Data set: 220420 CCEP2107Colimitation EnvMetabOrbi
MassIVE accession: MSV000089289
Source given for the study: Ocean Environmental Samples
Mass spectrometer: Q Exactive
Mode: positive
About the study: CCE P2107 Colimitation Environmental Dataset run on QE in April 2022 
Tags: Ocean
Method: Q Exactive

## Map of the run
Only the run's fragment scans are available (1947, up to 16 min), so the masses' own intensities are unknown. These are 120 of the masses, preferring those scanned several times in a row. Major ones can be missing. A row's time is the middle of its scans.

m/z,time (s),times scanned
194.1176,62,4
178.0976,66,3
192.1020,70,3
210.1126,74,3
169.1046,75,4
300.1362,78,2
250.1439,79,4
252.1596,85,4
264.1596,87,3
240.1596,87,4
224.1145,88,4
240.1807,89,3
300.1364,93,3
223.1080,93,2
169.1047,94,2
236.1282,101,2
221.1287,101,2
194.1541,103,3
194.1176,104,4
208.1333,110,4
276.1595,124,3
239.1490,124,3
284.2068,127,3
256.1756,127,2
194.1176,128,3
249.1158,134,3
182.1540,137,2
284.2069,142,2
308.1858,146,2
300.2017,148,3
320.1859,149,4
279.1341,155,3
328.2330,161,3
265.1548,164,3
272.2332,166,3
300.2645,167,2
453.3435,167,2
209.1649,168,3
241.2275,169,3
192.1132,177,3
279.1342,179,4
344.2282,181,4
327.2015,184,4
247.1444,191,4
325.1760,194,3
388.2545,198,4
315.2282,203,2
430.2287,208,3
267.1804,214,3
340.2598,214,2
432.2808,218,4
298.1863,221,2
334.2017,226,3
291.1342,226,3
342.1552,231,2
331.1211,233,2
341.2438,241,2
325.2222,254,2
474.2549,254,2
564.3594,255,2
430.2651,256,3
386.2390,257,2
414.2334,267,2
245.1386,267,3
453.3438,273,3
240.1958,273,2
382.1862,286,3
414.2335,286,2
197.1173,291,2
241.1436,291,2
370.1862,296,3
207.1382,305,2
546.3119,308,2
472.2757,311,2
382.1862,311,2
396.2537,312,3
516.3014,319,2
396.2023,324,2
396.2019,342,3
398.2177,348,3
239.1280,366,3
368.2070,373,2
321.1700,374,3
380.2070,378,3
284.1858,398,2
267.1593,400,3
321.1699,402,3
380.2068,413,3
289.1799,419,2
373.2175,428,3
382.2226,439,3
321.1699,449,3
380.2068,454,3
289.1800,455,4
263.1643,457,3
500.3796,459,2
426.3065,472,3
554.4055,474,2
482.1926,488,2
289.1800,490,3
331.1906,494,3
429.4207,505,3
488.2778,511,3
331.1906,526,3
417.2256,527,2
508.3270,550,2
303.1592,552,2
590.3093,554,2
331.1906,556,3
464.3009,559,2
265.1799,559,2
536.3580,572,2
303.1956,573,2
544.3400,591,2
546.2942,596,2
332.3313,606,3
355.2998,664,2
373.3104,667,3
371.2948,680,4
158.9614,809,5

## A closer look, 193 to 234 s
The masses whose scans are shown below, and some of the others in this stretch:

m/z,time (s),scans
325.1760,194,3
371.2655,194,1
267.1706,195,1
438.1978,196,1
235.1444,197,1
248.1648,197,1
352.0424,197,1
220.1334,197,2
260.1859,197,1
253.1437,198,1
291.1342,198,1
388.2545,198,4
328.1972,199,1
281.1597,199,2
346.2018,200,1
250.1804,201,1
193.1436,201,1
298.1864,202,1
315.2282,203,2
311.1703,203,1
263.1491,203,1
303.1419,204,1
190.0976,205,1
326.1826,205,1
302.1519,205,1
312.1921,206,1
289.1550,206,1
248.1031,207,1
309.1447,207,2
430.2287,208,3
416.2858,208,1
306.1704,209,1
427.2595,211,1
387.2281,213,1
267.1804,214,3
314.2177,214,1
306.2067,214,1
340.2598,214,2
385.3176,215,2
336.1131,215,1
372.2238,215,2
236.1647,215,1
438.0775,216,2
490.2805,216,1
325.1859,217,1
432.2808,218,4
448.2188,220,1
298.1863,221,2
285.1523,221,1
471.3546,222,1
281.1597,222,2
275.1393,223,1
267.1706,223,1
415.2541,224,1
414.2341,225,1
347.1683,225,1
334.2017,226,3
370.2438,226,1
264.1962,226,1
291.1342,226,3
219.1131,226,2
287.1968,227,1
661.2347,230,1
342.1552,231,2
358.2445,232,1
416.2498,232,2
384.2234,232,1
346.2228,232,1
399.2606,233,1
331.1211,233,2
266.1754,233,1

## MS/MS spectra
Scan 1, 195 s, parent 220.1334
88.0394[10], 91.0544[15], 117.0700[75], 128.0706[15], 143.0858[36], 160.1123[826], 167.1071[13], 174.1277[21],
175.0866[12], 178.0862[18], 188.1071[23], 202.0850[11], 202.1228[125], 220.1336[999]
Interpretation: The ion is C13H18NO2+. (p = 0.99).
Chance of each structure for C13H17NO2 [M+H]+:
  methyl (2S,5R)-5-benzylpyrrolidine-2-carboxylate, COC(=O)C1CCC(Cc2ccccc2)N1 (30%)
  methyl 6-phenylpiperidine-2-carboxylate, COC(=O)C1CCCC(c2ccccc2)N1 (3%)
  something else (67%)
Peak assignments:
  117.0700 = C9H9+
  143.0858 = C11H11+
  160.1123 = C11H14N+
  202.1228 = C13H16NO+
  220.1336 = precursor

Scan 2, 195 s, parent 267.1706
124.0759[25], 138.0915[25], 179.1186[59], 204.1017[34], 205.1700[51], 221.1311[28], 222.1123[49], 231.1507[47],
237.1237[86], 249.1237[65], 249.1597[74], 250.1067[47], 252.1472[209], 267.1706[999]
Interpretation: Best ion formula, uncertain: C14H23N2O3+. (p = 0.65).
Peak assignments:
  124.0759 = C7H10NO+
  138.0915 = C8H12NO+
  179.1186 = C10H15N2O+
  204.1017 = C12H14NO2+
  205.1700 = C13H21N2+
  222.1123 = C12H16NO3+
  237.1237 = C12H17N2O3+
  249.1597 = C14H21N2O2+
  252.1472 = C13H20N2O3+•
  267.1706 = precursor

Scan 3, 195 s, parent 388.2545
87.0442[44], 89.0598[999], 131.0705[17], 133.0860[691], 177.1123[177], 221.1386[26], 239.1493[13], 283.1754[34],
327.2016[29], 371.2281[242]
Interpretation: Best structure, with high confidence: Octaethylene glycol, OCCOCCOCCOCCOCCOCCOCCOCCO (C16H34O9, [M+NH4]+). (p = 0.91). Class: Organooxygen compounds.
Chance of each structure for C16H34O9 [M+NH4]+:
  Octaethylene glycol, OCCOCCOCCOCCOCCOCCOCCOCCO (91%)
  something else (9%)
Peak assignments:
  87.0442 = C4H7O2+
  89.0598 = C4H9O2+ (*CCOCCO)
  133.0860 = C6H13O3+ (*CCOCCOCCO)
  177.1123 = C8H17O4+ (*CCOCCOCCOCCO)
  371.2281 = C16H35O9+

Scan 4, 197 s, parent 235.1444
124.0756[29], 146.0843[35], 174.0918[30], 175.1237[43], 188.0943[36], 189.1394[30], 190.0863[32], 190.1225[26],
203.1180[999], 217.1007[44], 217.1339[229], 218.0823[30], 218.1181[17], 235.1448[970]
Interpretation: The ion is C13H19N2O2+. (p = 1.00).
Peak assignments:
  175.1237 = C11H15N2+
  203.1180 = C12H15N2O+
  217.1339 = C13H17N2O+
  235.1448 = precursor

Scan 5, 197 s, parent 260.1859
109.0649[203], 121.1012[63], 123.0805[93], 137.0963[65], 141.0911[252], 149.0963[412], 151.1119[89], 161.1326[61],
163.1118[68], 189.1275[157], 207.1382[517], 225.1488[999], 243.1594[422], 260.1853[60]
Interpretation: Ion C13H26NO4+, likely [M+NH4]+ of C13H22O4; structure open. (p = 0.99).
Peak assignments:
  109.0649 = C7H9O+
  123.0805 = C8H11O+
  137.0963 = C9H13O+
  141.0911 = C8H13O2+
  149.0963 = C10H13O+
  151.1119 = C10H15O+
  161.1326 = C12H17+
  163.1118 = C11H15O+
  189.1275 = C13H17O+
  207.1382 = C13H19O2+
  225.1488 = C13H21O3+
  243.1594 = C13H23O4+
  260.1853 = precursor

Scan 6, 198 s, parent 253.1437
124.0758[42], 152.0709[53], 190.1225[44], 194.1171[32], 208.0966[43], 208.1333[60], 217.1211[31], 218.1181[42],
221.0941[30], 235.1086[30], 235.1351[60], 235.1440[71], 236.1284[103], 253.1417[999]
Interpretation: No formula scored well. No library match.

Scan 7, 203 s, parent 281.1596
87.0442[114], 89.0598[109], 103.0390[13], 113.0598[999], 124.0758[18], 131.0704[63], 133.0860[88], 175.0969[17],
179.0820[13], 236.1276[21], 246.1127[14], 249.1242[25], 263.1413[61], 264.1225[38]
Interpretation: Ion C12H25O7+, likely [M+H]+ of C12H24O7; structure open. (p = 0.95).
Peak assignments:
  87.0442 = C4H7O2+
  89.0598 = C4H9O2+
  113.0598 = C6H9O2+
  131.0704 = C6H11O3+
  133.0860 = C6H13O3+

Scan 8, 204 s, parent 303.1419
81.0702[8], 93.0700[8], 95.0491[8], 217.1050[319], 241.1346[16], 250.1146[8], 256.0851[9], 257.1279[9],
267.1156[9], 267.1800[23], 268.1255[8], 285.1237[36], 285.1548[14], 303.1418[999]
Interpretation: Elutes with scan 7, and the two masses fit one molecule, C12H24O7, as [M+H]+ there and [M+Na]+ here. The ion is then C12H24NaO7+.
Peak assignments:
  217.1050 = C8H18NaO5+
  303.1418 = precursor

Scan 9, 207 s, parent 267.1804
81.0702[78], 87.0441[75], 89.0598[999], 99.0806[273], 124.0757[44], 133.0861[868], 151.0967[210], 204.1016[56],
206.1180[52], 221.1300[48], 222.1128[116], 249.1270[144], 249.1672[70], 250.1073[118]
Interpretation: Ion C12H27O6+, likely [M+H]+ of C12H26O6; structure open. (p = 0.98).
Peak assignments:
  81.0702 = C6H9+
  87.0441 = C4H7O2+
  89.0598 = C4H9O2+
  99.0806 = C6H11O+
  133.0861 = C6H13O3+
  151.0967 = C6H15O4+

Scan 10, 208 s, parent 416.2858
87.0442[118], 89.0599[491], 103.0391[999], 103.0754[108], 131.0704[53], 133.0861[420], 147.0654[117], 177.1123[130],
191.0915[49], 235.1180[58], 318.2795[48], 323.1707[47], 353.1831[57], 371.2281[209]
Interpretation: Ion C18H42NO9+, likely [M+NH4]+ of C18H38O9; structure open. (p = 0.76). Class: Organooxygen compounds.
Peak assignments:
  87.0442 = C4H7O2+
  89.0599 = C4H9O2+
  103.0391 = C4H7O3+
  103.0754 = C5H11O2+
  131.0704 = C6H11O3+
  133.0861 = C6H13O3+
  147.0654 = C6H11O4+
  177.1123 = C8H17O4+
  191.0915 = C8H15O5+
  371.2281 = C16H35O9+

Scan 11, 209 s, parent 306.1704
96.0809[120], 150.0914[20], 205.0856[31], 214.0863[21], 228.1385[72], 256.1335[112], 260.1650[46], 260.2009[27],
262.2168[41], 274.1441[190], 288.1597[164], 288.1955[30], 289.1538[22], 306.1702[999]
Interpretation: Ion C17H24NO4+, likely [M+H]+ of C17H23NO4; structure open. (p = 0.87).
Peak assignments:
  96.0809 = C6H10N+
  150.0914 = C9H12NO+
  205.0856 = C12H13O3+
  228.1385 = C15H18NO+
  256.1335 = C16H18NO2+
  260.1650 = C16H22NO2+
  274.1441 = C16H20NO3+
  288.1597 = C17H22NO3+
  306.1702 = precursor

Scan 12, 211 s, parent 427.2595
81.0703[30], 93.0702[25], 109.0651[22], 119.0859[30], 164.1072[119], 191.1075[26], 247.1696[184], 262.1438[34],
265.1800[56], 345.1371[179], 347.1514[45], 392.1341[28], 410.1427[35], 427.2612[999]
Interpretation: Fragments with one fitting formula: 164.1072 C10H14NO+, 119.0859 C9H11+, 109.0651 C7H9O+, 93.0702 C7H9+, 81.0703 C6H9+. No formula scored well. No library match.

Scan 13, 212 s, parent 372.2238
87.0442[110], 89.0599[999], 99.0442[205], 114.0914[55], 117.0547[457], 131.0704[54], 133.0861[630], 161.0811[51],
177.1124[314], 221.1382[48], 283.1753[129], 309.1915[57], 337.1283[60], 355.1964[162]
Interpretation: [M+NH4]+ of C15H30O9; a weak lead is COC(=O)COCCOCCOCCOCCOCCOCCO or something close to it. (p = 0.51).
Chance of each structure for C15H30O9 [M+NH4]+:
  COC(=O)COCCOCCOCCOCCOCCOCCO (16%)
  O=C(O)CCOCCOCCOCCOCCOCCOCCO (4%)
  something else (80%)
Peak assignments:
  87.0442 = C4H7O2+
  89.0599 = C4H9O2+
  99.0442 = C5H7O2+
  117.0547 = C5H9O3+
  131.0704 = C6H11O3+
  133.0861 = C6H13O3+
  161.0811 = C7H13O4+
  177.1124 = C8H17O4+
  221.1382 = C10H21O5+
  283.1753 = C12H27O7+
  309.1915 = C14H29O7+
  355.1964 = C15H31O9+

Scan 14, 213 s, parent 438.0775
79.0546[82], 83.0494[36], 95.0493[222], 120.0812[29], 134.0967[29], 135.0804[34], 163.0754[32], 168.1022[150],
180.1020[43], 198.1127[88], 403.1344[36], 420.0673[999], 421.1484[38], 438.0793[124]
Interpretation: Precursor loses H2O to 420.0673. Ranked ion formulas (unconfirmed): C14H22ClNNaO11+ 0.53; C20H21ClNO6S+ 0.37. The first would be C14H22ClNO11 as [M+Na]+. If C14H22ClNNaO11+: fragments: 420.0673 C14H20ClNNaO10+, 198.1127 C10H16NO3+, 180.1020 C10H14NO2+, 168.1022 C9H14NO2+, 95.0493 C6H7O+, 79.0546 C6H7+. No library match.

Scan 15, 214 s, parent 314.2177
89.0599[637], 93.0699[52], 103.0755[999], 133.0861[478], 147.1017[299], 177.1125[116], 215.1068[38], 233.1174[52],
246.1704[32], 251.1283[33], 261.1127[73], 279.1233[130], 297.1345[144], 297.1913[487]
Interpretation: Ion C13H32NO7+, likely [M+NH4]+ of C13H28O7; structure open. (p = 0.99).
Chance of each structure for C13H28O7 [M+NH4]+:
  hexaethylene glycol monomethyl ether, COCCOCCOCCOCCOCCOCCO (44%)
  something else (56%)
Peak assignments:
  89.0599 = C4H9O2+
  93.0699 = C7H9+
  103.0755 = C5H11O2+
  133.0861 = C6H13O3+
  147.1017 = C7H15O3+
  297.1913 = C13H29O7+

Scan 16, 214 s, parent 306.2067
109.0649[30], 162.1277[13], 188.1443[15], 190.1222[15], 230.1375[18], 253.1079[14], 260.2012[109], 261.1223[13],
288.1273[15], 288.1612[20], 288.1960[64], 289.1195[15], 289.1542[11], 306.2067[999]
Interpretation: Ion C18H28NO3+, likely [M+H]+ of C18H27NO3; structure open. (p = 0.73).
Peak assignments:
  109.0649 = C7H9O+
  162.1277 = C11H16N+
  188.1443 = C13H18N+
  190.1222 = C12H16NO+
  260.2012 = C17H26NO+
  288.1960 = C18H26NO2+
  306.2067 = precursor

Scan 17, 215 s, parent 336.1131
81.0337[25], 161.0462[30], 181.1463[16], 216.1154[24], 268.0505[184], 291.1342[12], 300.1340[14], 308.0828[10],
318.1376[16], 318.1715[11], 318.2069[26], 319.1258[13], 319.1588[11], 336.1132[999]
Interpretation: Precursor loses C5H8 to 268.0505. Fragments with one fitting formula: 81.0337 C5H5O+. No formula scored well. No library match.

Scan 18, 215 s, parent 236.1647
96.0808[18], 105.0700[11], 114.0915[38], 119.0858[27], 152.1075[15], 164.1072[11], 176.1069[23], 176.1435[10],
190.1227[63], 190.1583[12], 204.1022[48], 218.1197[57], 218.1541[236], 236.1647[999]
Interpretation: The ion is C14H22NO2+. (p = 1.00).
Peak assignments:
  96.0808 = C6H10N+
  105.0700 = C8H9+
  114.0915 = C6H12NO+
  119.0858 = C9H11+
  152.1075 = C9H14NO+
  164.1072 = C10H14NO+
  176.1069 = C11H14NO+
  176.1435 = C12H18N+
  190.1227 = C12H16NO+
  190.1583 = C13H20N+
  218.1541 = C14H20NO+
  236.1647 = precursor

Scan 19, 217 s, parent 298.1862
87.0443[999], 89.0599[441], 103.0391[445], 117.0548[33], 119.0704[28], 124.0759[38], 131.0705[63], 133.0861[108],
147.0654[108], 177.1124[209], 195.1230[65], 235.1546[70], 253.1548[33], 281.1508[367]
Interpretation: Ion C12H28NO7+, likely [M+NH4]+ of C12H24O7; structure open. (p = 0.95).
Peak assignments:
  87.0443 = C4H7O2+
  89.0599 = C4H9O2+
  103.0391 = C4H7O3+
  131.0705 = C6H11O3+
  133.0861 = C6H13O3+
  147.0654 = C6H11O4+
  177.1124 = C8H17O4+
  195.1230 = C8H19O5+
  235.1546 = C11H23O5+

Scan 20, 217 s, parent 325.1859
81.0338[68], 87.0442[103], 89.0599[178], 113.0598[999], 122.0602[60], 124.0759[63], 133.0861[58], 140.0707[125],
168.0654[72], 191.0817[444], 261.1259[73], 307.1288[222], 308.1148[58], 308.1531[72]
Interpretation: Best ion formula, uncertain: C14H29O8+. Another ion of the same compound would help confirm this. (p = 0.52).
Peak assignments:
  81.0338 = C5H5O+
  87.0442 = C4H7O2+
  89.0599 = C4H9O2+
  113.0598 = C6H9O2+
  133.0861 = C6H13O3+

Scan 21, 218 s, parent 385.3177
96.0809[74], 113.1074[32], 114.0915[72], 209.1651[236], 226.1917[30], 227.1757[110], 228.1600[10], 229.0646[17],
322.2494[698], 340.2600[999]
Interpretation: Precursor loses C2H7N to 340.2600. Ranked ion formulas (unconfirmed): C20H41N4O3+ 0.79. The first would be C20H40N4O3 as [M+H]+. If C20H41N4O3+: peaks explained: 340.2600 C18H34N3O3+, 322.2494 C18H32N3O2+, 227.1757 C12H23N2O2+, 209.1651 C12H21N2O+, 114.0915 C6H12NO+, 96.0809 C6H10N+. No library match.

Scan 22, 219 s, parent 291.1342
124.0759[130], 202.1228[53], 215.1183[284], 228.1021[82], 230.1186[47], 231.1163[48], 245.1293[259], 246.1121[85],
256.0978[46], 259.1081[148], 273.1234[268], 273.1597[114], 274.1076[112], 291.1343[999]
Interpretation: The ion is C15H19N2O4+. (p = 1.00).
Peak assignments:
  124.0759 = C7H10NO+
  202.1228 = C13H16NO+
  215.1183 = C13H15N2O+
  228.1021 = C14H14NO2+
  230.1186 = C14H16NO2+
  245.1293 = C14H17N2O2+
  246.1121 = C14H16NO3+
  256.0978 = C15H14NO3+
  259.1081 = C14H15N2O3+
  273.1234 = C15H17N2O3+
  274.1076 = C15H16NO4+
  291.1343 = precursor

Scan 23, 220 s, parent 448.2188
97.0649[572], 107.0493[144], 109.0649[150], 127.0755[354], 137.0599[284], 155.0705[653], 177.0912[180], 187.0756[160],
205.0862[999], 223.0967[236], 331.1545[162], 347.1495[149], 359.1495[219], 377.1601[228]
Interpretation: Ion C20H34NO10+, likely [M+NH4]+ of C20H30O10; structure open. (p = 0.97).
Peak assignments:
  97.0649 = C6H9O+
  107.0493 = C7H7O+
  109.0649 = C7H9O+
  127.0755 = C7H11O2+
  137.0599 = C8H9O2+
  155.0705 = C8H11O3+
  177.0912 = C11H13O2+
  187.0756 = C12H11O2+
  205.0862 = C12H13O3+
  223.0967 = C12H15O4+
  331.1545 = C19H23O5+
  347.1495 = C19H23O6+
  359.1495 = C20H23O6+
  377.1601 = C20H25O7+

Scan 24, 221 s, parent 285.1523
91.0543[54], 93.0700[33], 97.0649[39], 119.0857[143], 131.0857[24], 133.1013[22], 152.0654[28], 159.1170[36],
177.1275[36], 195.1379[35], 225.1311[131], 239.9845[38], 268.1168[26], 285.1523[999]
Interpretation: Best ion formula, uncertain: C15H25O3S+. (p = 0.85).
Peak assignments:
  91.0543 = C7H7+
  93.0700 = C7H9+
  97.0649 = C6H9O+
  119.0857 = C9H11+
  131.0857 = C10H11+
  133.1013 = C10H13+
  152.0654 = C9H12S+•
  159.1170 = C12H15+
  177.1275 = C12H17O+
  195.1379 = C12H19O2+
  225.1311 = C13H21OS+
  285.1523 = precursor

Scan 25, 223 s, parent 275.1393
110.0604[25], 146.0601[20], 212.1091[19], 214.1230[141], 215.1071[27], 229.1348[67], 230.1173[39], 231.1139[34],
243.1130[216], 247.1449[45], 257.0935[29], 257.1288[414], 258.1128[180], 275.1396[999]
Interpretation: The ion is C15H19N2O3+. (p = 0.99).
Peak assignments:
  110.0604 = C6H8NO+
  146.0601 = C9H8NO+
  214.1230 = C14H16NO+
  215.1071 = C14H15O2+
  229.1348 = C14H17N2O+
  230.1173 = C14H16NO2+
  231.1139 = C13H15N2O2+
  243.1130 = C14H15N2O2+
  247.1449 = C14H19N2O2+
  257.1288 = C15H17N2O2+
  258.1128 = C15H16NO3+
  275.1396 = precursor

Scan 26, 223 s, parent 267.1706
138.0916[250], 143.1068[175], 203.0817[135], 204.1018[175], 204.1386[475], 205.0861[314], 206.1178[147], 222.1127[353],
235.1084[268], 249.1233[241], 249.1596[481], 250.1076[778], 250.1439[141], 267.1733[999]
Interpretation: Precursor loses NH3 to 250.1439, H2O to 249.1596, C2H7N to 222.1127. Fragments with one fitting formula: 143.1068 C8H15O2+, 138.0916 C8H12NO+. No formula scored well. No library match.

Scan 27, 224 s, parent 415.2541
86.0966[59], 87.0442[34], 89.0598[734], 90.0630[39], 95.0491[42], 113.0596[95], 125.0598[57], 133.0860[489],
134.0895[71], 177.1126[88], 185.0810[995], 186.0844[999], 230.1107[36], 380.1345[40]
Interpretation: Best ion formula, uncertain: C18H39O10+. (p = 0.57).
Peak assignments:
  89.0598 = C4H9O2+
  95.0491 = C6H7O+
  113.0596 = C6H9O2+
  125.0598 = C7H9O2+
  133.0860 = C6H13O3+
  177.1126 = C8H17O4+
  185.0810 = C9H13O4+

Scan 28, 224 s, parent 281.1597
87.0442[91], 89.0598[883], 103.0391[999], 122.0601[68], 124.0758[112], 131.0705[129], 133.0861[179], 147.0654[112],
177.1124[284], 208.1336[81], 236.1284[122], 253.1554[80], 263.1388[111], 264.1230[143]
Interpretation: Appears at about the same time as scan 19, and the two masses fit one molecule, C12H24O7, as [M+NH4]+ there and [M+H]+ here. From this scan alone: Ranked ion formulas (unconfirmed): C12H25O7+ 0.57. The first would be C12H24O7 as [M+H]+. If C12H25O7+: peaks explained: 177.1124 C8H17O4+, 147.0654 C6H11O4+, 133.0861 C6H13O3+, 131.0705 C6H11O3+, 103.0391 C4H7O3+, 89.0598 C4H9O2+, 87.0442 C4H7O2+. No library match.

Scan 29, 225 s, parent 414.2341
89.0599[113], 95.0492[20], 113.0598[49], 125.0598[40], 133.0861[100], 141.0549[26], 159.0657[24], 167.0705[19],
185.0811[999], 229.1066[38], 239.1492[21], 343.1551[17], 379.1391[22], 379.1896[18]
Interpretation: Fragments with one fitting formula: 133.0861 C6H13O3+, 89.0599 C4H9O2+. Ranked ion formulas (unconfirmed): C17H36NO10+ 0.33. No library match.

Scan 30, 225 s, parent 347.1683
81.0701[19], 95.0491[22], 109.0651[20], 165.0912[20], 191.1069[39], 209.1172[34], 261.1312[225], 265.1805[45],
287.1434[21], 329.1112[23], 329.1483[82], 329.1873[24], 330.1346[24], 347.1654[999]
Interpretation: Fragments with one fitting formula: 165.0912 C10H13O2+, 109.0651 C7H9O+, 95.0491 C6H7O+, 81.0701 C6H9+. No formula scored well. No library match.

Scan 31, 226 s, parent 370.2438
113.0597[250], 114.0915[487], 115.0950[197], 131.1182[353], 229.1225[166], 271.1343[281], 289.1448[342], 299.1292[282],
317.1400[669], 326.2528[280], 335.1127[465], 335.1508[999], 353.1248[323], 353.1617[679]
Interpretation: Best ion formula, uncertain: C16H36NO8+. A better scan would help confirm this. Some main peaks are unassigned, so the spectrum may be mixed.

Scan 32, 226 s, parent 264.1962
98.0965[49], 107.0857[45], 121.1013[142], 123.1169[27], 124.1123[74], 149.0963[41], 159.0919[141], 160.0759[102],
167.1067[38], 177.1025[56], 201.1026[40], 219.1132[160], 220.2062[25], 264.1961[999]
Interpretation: Best ion formula, uncertain: C16H26NO2+.

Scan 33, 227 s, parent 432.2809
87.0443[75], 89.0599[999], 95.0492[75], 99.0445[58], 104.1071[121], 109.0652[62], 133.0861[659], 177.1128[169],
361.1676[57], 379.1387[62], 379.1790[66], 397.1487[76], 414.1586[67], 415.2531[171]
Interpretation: Best ion formula, uncertain: C18H42NO10+. (p = 0.57).
Peak assignments:
  87.0443 = C4H7O2+
  89.0599 = C4H9O2+
  95.0492 = C6H7O+
  99.0445 = C5H7O2+
  104.1071 = C5H14NO+
  109.0652 = C7H9O+
  133.0861 = C6H13O3+
  177.1128 = C8H17O4+
  415.2531 = C18H39O10+

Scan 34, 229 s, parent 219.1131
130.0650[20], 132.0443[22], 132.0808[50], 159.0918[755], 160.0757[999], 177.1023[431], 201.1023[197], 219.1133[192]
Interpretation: The ion is C12H15N2O2+. (p = 1.00). Class: Indoles and derivatives.
Peak assignments:
  132.0808 = C9H10N+
  159.0918 = C10H11N2+
  160.0757 = C10H10NO+
  177.1023 = C10H13N2O+
  201.1023 = C12H13N2O+
  219.1133 = precursor

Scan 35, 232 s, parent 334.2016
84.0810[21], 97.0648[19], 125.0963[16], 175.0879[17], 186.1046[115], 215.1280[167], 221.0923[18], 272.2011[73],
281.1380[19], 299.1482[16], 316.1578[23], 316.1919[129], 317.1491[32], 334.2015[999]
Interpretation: Ion C19H28NO4+, likely [M+H]+ of C19H27NO4; structure open. (p = 0.77).
Peak assignments:
  84.0810 = C5H10N+
  97.0648 = C6H9O+
  125.0963 = C8H13O+
  186.1046 = C13H14O+•
  215.1280 = C11H19O4+
  272.2011 = C18H26NO+
  316.1919 = C19H26NO3+
  334.2015 = precursor

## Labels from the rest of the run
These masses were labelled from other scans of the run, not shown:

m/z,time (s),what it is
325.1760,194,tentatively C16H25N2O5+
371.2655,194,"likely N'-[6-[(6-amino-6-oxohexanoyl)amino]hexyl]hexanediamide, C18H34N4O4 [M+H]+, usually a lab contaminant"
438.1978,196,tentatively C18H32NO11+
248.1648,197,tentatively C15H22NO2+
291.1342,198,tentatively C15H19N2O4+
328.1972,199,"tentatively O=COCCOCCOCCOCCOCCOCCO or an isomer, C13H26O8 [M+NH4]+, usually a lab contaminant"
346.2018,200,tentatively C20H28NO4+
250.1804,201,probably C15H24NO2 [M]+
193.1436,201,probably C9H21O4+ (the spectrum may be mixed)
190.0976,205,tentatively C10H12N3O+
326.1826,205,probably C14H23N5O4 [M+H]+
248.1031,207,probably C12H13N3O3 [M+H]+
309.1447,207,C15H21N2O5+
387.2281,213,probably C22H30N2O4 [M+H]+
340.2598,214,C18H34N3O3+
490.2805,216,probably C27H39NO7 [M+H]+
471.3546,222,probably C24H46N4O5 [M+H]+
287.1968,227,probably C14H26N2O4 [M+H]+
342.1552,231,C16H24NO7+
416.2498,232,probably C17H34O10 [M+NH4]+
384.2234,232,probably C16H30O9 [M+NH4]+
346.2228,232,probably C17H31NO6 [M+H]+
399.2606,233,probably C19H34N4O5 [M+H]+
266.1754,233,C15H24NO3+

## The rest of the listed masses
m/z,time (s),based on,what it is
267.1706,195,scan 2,tentatively C14H23N2O3+
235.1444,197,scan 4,C13H19N2O2+
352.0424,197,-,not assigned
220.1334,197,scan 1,C13H18NO2+
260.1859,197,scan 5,probably C13H22O4 [M+NH4]+
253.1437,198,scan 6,not assigned
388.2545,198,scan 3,"Octaethylene glycol, C16H34O9 [M+NH4]+, usually a lab contaminant"
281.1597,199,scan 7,probably C12H24O7 [M+H]+
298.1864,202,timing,probably [M+NH4]+ of the molecule that gives 281.1597 (C12H24O7)
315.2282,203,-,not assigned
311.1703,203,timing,"probably [M+H]+ of the molecule that gives 328.1972 (tentatively O=COCCOCCOCCOCCOCCOCCO or an isomer), usually a lab contaminant"
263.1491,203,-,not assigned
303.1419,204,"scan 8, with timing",probably [M+Na]+ of the molecule that gives 281.1597 (C12H24O7)
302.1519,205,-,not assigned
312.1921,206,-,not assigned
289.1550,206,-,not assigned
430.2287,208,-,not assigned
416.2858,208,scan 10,probably C18H38O9 [M+NH4]+
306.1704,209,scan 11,probably C17H23NO4 [M+H]+
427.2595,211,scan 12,not assigned
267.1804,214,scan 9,probably C12H26O6 [M+H]+
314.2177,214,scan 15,probably C13H28O7 [M+NH4]+
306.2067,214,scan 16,probably C18H27NO3 [M+H]+
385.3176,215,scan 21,not assigned
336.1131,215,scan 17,not assigned
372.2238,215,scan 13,"tentatively COC(=O)COCCOCCOCCOCCOCCOCCO or an isomer, C15H30O9 [M+NH4]+, usually a lab contaminant"
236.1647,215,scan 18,C14H22NO2+
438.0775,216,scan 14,not assigned
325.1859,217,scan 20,tentatively C14H29O8+
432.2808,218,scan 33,tentatively C18H42NO10+
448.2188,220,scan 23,probably C20H30O10 [M+NH4]+
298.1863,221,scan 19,"probably C12H24O7 [M+NH4]+, in a PEG-type series, so probably a contaminant"
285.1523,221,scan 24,tentatively C15H25O3S+
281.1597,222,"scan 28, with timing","probably [M+H]+ of the molecule that gives 298.1863 (C12H24O7), in a PEG-type series, so probably a contaminant"
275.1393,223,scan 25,C15H19N2O3+
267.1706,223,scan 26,not assigned
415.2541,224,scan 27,tentatively C18H39O10+
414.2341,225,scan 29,not assigned
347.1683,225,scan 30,not assigned
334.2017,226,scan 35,probably C19H27NO4 [M+H]+
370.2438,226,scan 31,tentatively C16H36NO8+ (the spectrum may be mixed)
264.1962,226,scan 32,tentatively C16H26NO2+
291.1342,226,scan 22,C15H19N2O4+
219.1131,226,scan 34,C12H15N2O2+
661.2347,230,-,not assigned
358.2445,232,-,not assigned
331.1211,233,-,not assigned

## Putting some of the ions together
- At 199 s, 2 masses probably come from one molecule, tentatively O=COCCOCCOCCOCCOCCOCCO or an isomer (C13H26O8), usually a lab contaminant: 328.1972 [M+NH4]+ and 311.1703 [M+H]+.
- At 199 s, 3 masses probably come from one molecule, C12H24O7: 281.1597 [M+H]+, 303.1419 [M+Na]+ and 298.1864 [M+NH4]+.
- At 221 s, 2 masses probably come from one molecule, C12H24O7, in a PEG-type series, so probably a contaminant: 298.1863 [M+NH4]+ and 281.1597 [M+H]+.